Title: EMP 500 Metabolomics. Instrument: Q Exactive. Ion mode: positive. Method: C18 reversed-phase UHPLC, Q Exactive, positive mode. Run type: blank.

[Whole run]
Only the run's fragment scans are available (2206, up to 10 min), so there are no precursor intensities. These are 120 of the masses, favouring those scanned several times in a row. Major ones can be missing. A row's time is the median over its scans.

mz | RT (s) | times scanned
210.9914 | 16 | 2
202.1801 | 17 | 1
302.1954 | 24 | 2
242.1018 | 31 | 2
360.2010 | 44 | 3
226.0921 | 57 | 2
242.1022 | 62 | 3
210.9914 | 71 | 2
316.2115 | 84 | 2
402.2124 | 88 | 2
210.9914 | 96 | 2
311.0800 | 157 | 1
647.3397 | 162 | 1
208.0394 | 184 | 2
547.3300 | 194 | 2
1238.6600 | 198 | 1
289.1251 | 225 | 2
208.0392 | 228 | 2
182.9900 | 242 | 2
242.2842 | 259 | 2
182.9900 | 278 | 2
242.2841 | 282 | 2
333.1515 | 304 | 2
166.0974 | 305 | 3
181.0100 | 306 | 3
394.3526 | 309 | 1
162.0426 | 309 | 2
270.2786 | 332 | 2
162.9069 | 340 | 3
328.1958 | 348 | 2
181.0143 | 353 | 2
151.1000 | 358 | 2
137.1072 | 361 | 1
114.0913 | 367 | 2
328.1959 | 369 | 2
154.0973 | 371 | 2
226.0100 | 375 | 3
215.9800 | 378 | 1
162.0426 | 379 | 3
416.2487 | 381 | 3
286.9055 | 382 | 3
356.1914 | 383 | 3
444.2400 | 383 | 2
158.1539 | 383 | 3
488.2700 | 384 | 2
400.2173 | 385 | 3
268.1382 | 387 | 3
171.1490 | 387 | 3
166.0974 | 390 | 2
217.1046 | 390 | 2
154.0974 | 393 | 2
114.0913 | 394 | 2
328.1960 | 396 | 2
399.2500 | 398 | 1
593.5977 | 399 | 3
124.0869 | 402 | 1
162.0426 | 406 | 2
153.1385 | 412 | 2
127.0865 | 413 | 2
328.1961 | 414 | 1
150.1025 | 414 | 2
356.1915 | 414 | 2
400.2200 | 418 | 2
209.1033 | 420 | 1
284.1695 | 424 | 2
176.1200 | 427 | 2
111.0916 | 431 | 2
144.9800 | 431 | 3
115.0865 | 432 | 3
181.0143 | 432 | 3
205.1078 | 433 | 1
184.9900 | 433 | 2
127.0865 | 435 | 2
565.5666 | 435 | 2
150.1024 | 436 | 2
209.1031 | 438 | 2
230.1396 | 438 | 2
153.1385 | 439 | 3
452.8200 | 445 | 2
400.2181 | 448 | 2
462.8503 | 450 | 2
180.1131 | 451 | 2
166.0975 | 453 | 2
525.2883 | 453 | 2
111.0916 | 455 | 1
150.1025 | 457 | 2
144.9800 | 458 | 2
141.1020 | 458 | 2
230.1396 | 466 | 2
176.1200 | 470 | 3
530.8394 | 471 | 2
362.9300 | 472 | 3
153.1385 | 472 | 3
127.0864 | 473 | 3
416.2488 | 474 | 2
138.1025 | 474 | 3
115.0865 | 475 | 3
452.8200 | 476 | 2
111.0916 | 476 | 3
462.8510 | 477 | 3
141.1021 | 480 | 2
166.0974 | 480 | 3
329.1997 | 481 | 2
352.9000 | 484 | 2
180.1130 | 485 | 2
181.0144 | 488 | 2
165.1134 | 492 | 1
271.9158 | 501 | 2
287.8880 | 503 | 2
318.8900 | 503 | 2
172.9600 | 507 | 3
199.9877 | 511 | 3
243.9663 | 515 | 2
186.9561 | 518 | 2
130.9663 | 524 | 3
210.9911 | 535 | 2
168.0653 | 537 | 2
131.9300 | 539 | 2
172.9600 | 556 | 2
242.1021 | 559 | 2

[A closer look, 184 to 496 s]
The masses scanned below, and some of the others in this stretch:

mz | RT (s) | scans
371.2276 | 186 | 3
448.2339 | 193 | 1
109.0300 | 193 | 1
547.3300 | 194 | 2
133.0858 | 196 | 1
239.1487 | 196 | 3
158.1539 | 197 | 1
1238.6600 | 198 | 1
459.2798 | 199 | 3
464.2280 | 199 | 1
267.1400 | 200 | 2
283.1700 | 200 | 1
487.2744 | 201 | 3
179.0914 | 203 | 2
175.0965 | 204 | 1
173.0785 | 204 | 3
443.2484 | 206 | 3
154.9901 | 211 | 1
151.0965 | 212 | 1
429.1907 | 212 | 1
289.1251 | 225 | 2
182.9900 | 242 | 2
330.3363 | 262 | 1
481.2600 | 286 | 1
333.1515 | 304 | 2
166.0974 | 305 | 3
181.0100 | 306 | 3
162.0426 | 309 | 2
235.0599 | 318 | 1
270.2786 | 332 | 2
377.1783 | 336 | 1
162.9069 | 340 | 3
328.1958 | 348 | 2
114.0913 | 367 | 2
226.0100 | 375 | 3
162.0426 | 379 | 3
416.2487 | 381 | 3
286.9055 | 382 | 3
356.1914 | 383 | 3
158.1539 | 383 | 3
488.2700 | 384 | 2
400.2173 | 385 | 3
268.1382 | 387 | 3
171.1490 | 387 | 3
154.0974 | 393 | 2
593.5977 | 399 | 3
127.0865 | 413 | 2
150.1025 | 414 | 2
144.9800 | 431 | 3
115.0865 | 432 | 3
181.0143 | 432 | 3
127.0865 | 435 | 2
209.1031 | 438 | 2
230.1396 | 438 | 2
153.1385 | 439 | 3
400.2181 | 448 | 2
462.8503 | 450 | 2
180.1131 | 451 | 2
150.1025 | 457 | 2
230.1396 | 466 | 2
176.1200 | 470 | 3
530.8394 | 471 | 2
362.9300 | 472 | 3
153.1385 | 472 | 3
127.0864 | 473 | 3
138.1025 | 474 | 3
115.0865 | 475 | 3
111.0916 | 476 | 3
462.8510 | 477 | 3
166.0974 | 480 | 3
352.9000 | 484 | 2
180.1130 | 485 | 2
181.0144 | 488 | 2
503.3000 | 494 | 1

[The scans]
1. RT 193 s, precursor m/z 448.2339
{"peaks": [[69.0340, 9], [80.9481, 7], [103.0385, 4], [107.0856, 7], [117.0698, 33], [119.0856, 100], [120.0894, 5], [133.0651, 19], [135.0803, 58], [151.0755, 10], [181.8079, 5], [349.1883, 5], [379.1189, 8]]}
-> Best ion formula, uncertain: C24H34NO7+.
Peak formulas, by exact mass:
69.0340 C4H5O+
103.0385 C4H7O3+
107.0856 C8H11+
117.0698 C9H9+
119.0856 C9H11+
133.0651 C9H9O+
135.0803 C9H11O+
151.0755 C9H11O2+

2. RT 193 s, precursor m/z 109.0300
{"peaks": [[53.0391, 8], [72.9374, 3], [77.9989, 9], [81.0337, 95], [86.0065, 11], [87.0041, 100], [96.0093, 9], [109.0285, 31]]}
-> Likely formula C6H4O2 ([M+H]+, ion C6H5O2+).

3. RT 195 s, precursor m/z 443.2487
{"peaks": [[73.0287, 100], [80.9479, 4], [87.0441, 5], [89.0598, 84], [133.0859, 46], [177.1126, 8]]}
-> Likely formula C19H38O11 ([M+H]+, ion C19H39O11+).
Ranked candidates for C19H38O11 [M+H]+:
0.17 O=COCCOCCOCCOCCOCCOCCOCCOCCOCCO (in silico)
0.05 O=C(O)CCOCCOCCOCCOCCOCCOCCOCCOCCO
0.78 not listed
Peak formulas, by exact mass:
73.0287 C3H5O2+
87.0441 C4H7O2+
89.0598 C4H9O2+
177.1126 C8H17O4+

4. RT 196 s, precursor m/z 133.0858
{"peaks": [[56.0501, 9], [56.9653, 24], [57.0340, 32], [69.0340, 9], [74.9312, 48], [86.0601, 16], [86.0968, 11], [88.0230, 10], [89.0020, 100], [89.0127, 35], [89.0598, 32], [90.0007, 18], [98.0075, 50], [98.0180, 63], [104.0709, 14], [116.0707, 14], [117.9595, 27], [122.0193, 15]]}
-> Low-mass fragments fit 104.0709 C4H10NO2+, 89.0598 C4H9O2+, 86.0601 C4H8NO+, 57.0340 C3H5O+, 56.0501 C3H6N+. Formula: undetermined. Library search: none.

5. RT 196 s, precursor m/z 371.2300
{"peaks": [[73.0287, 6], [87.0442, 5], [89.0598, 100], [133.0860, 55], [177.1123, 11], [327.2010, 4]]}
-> Likely Octaethylene glycol, OCCOCCOCCOCCOCCOCCOCCOCCO (C16H34O9, [M+H]+). Class: Organooxygen compounds.
Ranked candidates for C16H34O9 [M+H]+:
0.73 Octaethylene glycol, OCCOCCOCCOCCOCCOCCOCCOCCO
0.27 not listed
Peak formulas, by exact mass:
73.0287 C3H5O2+
87.0442 C4H7O2+
89.0598 C4H9O2+
177.1123 C8H17O4+

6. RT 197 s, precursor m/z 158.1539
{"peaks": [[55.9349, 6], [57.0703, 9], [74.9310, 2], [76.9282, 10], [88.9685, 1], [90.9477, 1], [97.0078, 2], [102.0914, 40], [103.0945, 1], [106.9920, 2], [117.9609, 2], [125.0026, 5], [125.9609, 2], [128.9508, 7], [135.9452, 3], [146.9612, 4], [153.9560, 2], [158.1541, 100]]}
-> Likely formula C9H19NO ([M+H]+, ion C9H20NO+).
Ranked candidates for C9H19NO [M+H]+:
0.06 3-methyl-N-(2-methylpropyl)butanamide, CC(C)CNC(=O)CC(C)C
0.06 N-(2-methylpropyl)pentanamide, CCCCC(=O)NCC(C)C
0.05 N,N-dibutylformamide, CCCCN(C=O)CCCC
0.83 not listed
Peak formulas, by exact mass:
57.0703 C4H9+
102.0914 C5H12NO+ loss of C4H8
158.1541 C9H20NO+ (precursor)

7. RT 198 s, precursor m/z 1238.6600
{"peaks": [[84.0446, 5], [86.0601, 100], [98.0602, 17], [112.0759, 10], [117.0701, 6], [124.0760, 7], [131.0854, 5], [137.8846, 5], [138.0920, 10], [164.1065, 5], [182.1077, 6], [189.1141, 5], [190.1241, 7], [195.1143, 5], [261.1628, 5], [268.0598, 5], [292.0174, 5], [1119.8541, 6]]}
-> Low-mass fragments fit 138.0920 C8H12NO+, 131.0854 C10H11+, 124.0760 C7H10NO+, 117.0701 C9H9+, 112.0759 C6H10NO+, 98.0602 C5H8NO+, 86.0601 C4H8NO+, 84.0446 C4H6NO+. Formula: undetermined. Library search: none.

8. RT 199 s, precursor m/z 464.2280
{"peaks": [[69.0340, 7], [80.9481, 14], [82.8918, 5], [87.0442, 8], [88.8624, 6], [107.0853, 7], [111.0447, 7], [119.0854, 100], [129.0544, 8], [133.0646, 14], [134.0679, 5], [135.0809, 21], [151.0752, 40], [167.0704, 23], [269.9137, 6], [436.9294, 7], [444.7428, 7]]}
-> Likely formula C24H30O8 ([M+NH4]+, ion C24H34NO8+).
Ranked candidates for C24H30O8 [M+NH4]+:
0.16 COc1ccc(C2OCC3OC(c4ccc(C)c(C)c4)OC(C(O)CO)C3O2)cc1OC
0.03 COc1ccc(C2OC3COC(c4ccc(C)c(C)c4)OC3C(C(O)CO)O2)cc1OC
0.81 not listed
Peak formulas, by exact mass:
69.0340 C4H5O+
87.0442 C4H7O2+
107.0853 C8H11+
111.0447 C6H7O2+
119.0854 C9H11+
129.0544 C6H9O3+
133.0646 C9H9O+
135.0809 C9H11O+
151.0752 C9H11O2+
167.0704 C9H11O3+

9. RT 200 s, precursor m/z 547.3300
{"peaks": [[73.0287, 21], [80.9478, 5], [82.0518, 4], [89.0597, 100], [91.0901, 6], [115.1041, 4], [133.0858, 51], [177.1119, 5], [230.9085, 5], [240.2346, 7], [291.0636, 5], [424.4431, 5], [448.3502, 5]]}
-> Likely dodecaethylene glycol, OCCOCCOCCOCCOCCOCCOCCOCCOCCOCCOCCOCCO (C24H50O13, [M+H]+). Class: Organooxygen compounds.
Ranked candidates for C24H50O13 [M+H]+:
0.80 dodecaethylene glycol, OCCOCCOCCOCCOCCOCCOCCOCCOCCOCCOCCOCCO
0.20 not listed
Peak formulas, by exact mass:
73.0287 C3H5O2+
89.0597 C4H9O2+
177.1119 C8H17O4+

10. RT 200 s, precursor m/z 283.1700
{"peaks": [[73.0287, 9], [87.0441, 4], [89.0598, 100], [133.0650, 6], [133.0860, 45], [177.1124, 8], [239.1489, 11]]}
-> Low-mass fragments fit 89.0598 C4H9O2+, 73.0287 C3H5O2+. Formula: undetermined. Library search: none.

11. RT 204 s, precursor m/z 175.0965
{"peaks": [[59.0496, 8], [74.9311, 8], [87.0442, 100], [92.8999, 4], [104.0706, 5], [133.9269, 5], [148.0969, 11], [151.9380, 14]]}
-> Likely formula C8H14O4 ([M+H]+, ion C8H15O4+).
Ranked candidates for C8H14O4 [M+H]+:
0.35 Fructone, CCOC(=O)CC1(C)OCCO1
0.13 propyl 1,4-dioxane-2-carboxylate, CCCOC(=O)C1COCCO1
0.04 propan-2-yl 1,4-dioxane-2-carboxylate, CC(C)OC(=O)C1COCCO1
0.48 not listed
Peak formulas, by exact mass:
59.0496 C3H7O+
87.0442 C4H7O2+ loss of C4H8O2

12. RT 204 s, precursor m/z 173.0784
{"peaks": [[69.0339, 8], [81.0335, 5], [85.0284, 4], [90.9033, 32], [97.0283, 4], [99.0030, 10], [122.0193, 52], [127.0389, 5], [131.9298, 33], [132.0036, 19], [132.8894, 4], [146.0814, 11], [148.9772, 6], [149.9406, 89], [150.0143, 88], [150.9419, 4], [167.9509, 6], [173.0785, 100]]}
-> Best ion formula, uncertain: C6H14NaO4+. This scan alone may not settle the call. Some main peaks are unassigned, so the spectrum may be mixed.

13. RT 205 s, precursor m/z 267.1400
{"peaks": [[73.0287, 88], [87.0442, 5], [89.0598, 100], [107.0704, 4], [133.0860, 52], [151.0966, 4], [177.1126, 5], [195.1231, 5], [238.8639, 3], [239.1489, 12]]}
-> Low-mass fragments fit 89.0598 C4H9O2+, 87.0442 C4H7O2+, 73.0287 C3H5O2+. Formula: undetermined. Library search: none.

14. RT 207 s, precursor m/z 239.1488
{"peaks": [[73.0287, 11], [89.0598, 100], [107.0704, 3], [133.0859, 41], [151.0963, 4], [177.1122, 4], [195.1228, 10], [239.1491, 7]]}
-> Likely pentaethylene glycol, OCCOCCOCCOCCOCCO (C10H22O6, [M+H]+). Class: Organooxygen compounds.
Ranked candidates for C10H22O6 [M+H]+:
0.88 pentaethylene glycol, OCCOCCOCCOCCOCCO
0.12 not listed
Peak formulas, by exact mass:
73.0287 C3H5O2+
89.0598 C4H9O2+
177.1122 C8H17O4+ loss of C2H6O2
195.1228 C8H19O5+ loss of C2H4O
239.1491 C10H23O6+ (precursor)

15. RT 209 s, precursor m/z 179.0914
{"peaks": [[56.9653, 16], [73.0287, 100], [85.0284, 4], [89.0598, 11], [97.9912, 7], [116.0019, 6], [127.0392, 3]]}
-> Best ion formula, uncertain: C7H15O5+.
Ranked candidates for C7H14O5 [M+H]+:
0.40 2-[2-(2-hydroxyethoxy)ethoxy]ethyl formate, O=COCCOCCOCCO
0.60 not listed
Peak formulas, by exact mass:
73.0287 C3H5O2+
89.0598 C4H9O2+ loss of C3H6O3

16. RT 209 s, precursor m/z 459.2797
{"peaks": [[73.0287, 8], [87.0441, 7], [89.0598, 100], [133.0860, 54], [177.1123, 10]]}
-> Tentatively decaethylene glycol, OCCOCCOCCOCCOCCOCCOCCOCCOCCOCCO (C20H42O11, [M+H]+). Class: Organooxygen compounds.
Ranked candidates for C20H42O11 [M+H]+:
0.67 decaethylene glycol, OCCOCCOCCOCCOCCOCCOCCOCCOCCOCCO
0.33 not listed
Peak formulas, by exact mass:
73.0287 C3H5O2+
87.0441 C4H7O2+
89.0598 C4H9O2+
177.1123 C8H17O4+

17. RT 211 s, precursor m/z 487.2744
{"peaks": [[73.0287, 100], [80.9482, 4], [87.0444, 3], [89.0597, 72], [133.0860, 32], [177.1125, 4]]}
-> Best ion formula, uncertain: C21H43O12+.
Ranked candidates for C21H42O12 [M+H]+:
0.14 O=COCCOCCOCCOCCOCCOCCOCCOCCOCCOCCO (in silico)
0.86 not listed
Peak formulas, by exact mass:
73.0287 C3H5O2+
89.0597 C4H9O2+

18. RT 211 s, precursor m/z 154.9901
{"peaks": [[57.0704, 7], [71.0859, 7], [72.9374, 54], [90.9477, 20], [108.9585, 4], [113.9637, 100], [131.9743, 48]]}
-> Likely inorganic or metal-containing ion.

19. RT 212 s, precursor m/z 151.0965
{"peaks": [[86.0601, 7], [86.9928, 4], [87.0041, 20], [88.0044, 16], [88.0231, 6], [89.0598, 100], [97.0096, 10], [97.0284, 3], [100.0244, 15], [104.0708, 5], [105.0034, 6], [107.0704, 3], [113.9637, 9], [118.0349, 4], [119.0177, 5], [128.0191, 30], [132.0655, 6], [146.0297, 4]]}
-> Tentatively Triethylene glycol, OCCOCCOCCO (C6H14O4, [M+H]+).
Ranked candidates for C6H14O4 [M+H]+:
0.69 Triethylene glycol, OCCOCCOCCO
0.31 not listed
Peak formulas, by exact mass:
89.0598 C4H9O2+ loss of C2H6O2

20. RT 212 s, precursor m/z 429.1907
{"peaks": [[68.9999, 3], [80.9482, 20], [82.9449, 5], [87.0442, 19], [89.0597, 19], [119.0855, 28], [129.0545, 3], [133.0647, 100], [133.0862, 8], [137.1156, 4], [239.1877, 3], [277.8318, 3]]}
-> Best ion formula, uncertain: C24H29O7+. This scan alone may not settle the call.
Peak formulas, by exact mass:
87.0442 C4H7O2+
119.0855 C9H11+
133.0647 C9H9O+

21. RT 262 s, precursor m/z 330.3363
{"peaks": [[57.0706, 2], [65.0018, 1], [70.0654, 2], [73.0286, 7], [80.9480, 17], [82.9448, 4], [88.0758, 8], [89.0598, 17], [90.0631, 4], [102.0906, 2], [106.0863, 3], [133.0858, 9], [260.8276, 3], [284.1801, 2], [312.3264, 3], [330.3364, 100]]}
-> Composition C20H44NO2+; not identified further.
Peak formulas, by exact mass:
57.0706 C4H9+
73.0286 C3H5O2+
312.3264 C20H42NO+ loss of H2O
330.3364 C20H44NO2+ (precursor)

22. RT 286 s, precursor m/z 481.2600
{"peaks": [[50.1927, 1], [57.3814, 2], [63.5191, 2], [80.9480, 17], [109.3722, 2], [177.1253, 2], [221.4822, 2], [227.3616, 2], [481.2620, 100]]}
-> Composition C20H42NaO11+; not identified further. This ion alone may not settle the call.

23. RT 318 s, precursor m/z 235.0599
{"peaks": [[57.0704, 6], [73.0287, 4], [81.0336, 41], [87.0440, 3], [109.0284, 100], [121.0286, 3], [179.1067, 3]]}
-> [M+H]+ of C12H10O5; a weak lead is Cirsiumaldehyde, O=Cc1ccc(COCc2ccc(C=O)o2)o1 or something close to it.
Ranked candidates for C12H10O5 [M+H]+:
0.28 Cirsiumaldehyde, O=Cc1ccc(COCc2ccc(C=O)o2)o1
0.72 not listed
Peak formulas, by exact mass:
81.0336 C5H5O+
109.0284 C6H5O2+

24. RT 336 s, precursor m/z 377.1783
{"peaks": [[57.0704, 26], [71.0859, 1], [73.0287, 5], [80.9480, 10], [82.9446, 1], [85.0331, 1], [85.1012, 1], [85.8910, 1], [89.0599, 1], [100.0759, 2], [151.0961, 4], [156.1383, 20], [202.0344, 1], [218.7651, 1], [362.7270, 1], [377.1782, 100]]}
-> Likely formula C15H30O9 ([M+Na]+, ion C15H30NaO9+). Class: Carboxylic acids and derivatives. This ion alone may not settle the call.
Peak formulas, by exact mass:
57.0704 C4H9+
71.0859 C5H11+
73.0287 C3H5O2+
89.0599 C4H9O2+
151.0961 C6H15O4+
377.1782 C15H30NaO9+ (precursor)

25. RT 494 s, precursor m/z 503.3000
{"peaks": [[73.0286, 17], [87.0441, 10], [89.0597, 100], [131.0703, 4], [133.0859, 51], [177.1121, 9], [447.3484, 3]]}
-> Ranked ion formulas (unconfirmed): C29H43O7+, score 0.72. The first would be C29H42O7 as [M+H]+. Assuming C29H43O7+: fragment formulas: 87.0441 C4H7O2+, 73.0286 C3H5O2+. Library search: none.

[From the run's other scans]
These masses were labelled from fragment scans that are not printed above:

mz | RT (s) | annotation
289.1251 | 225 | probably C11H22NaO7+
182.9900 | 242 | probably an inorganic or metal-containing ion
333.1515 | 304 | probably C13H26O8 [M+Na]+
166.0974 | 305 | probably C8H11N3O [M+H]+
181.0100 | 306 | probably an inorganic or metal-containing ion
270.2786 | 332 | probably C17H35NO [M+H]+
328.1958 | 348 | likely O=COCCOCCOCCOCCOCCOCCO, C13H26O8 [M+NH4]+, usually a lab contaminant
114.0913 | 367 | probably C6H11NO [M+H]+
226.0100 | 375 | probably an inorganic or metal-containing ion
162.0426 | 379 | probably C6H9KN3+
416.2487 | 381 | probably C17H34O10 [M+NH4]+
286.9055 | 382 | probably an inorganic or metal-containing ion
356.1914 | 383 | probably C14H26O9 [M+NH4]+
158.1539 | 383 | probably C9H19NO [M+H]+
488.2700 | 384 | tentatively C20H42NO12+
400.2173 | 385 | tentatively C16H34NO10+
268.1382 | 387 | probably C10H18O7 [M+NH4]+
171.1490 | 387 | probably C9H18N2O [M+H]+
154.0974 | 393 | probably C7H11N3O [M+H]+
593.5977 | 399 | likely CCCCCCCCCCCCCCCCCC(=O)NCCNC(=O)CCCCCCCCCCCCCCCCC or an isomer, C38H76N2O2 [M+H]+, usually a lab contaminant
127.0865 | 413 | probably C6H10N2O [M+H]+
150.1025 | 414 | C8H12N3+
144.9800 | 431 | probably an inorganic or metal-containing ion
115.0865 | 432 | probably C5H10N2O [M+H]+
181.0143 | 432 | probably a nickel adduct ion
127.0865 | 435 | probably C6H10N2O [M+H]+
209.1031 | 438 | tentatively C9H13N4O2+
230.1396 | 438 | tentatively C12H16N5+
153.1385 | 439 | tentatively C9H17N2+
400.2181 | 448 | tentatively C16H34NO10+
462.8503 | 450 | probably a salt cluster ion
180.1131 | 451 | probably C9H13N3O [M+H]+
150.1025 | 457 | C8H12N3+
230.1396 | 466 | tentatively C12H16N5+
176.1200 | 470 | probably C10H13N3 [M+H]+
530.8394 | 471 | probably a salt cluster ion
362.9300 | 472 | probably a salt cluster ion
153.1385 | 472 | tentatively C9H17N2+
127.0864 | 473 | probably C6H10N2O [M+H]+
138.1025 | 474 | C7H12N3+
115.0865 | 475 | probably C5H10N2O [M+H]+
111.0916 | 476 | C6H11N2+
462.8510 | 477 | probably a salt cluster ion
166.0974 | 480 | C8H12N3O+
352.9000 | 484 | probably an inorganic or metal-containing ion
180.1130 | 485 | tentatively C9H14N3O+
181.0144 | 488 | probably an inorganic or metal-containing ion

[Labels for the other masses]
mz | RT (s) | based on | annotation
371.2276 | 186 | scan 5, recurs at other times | likely Octaethylene glycol, C16H34O9 [M+H]+, usually a lab contaminant (perhaps background, or a peak's tail)
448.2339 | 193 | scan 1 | tentatively C24H34NO7+
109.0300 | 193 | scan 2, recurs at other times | probably C6H4O2 [M+H]+ (perhaps background, or a peak's tail)
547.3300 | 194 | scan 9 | likely dodecaethylene glycol, C24H50O13 [M+H]+, usually a lab contaminant
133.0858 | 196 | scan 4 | no label
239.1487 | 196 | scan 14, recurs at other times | likely pentaethylene glycol, C10H22O6 [M+H]+, usually a lab contaminant (perhaps background, or a peak's tail)
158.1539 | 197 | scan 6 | probably C9H19NO [M+H]+
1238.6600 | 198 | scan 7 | no label
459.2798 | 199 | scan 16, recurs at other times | tentatively decaethylene glycol, C20H42O11 [M+H]+, usually a lab contaminant (perhaps background, or a peak's tail)
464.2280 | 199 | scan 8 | probably C24H30O8 [M+NH4]+
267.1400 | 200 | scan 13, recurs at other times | no label (perhaps background, or a peak's tail)
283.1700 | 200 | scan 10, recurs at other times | no label (perhaps background, or a peak's tail)
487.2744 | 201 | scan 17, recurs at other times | tentatively C21H43O12+ (perhaps background, or a peak's tail)
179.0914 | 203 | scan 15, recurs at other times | tentatively C7H15O5+ (perhaps background, or a peak's tail)
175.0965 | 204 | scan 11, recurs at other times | probably C8H14O4 [M+H]+ (perhaps background, or a peak's tail)
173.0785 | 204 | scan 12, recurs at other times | tentatively C6H14NaO4+ (the spectrum may be mixed) (perhaps background, or a peak's tail)
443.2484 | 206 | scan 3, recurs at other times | probably C19H38O11 [M+H]+ (perhaps background, or a peak's tail)
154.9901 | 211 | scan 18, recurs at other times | probably an inorganic or metal-containing ion (perhaps background, or a peak's tail)
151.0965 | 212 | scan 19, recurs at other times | tentatively Triethylene glycol, C6H14O4 [M+H]+, usually a lab contaminant (perhaps background, or a peak's tail)
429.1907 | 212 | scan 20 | tentatively C24H29O7+
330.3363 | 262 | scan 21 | C20H44NO2+
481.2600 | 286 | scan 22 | probably C20H42NaO11+
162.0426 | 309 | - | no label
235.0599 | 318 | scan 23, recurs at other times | tentatively Cirsiumaldehyde or an isomer, C12H10O5 [M+H]+ (perhaps background, or a peak's tail)
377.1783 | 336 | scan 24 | probably C15H30O9 [M+Na]+
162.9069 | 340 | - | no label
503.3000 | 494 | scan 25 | no label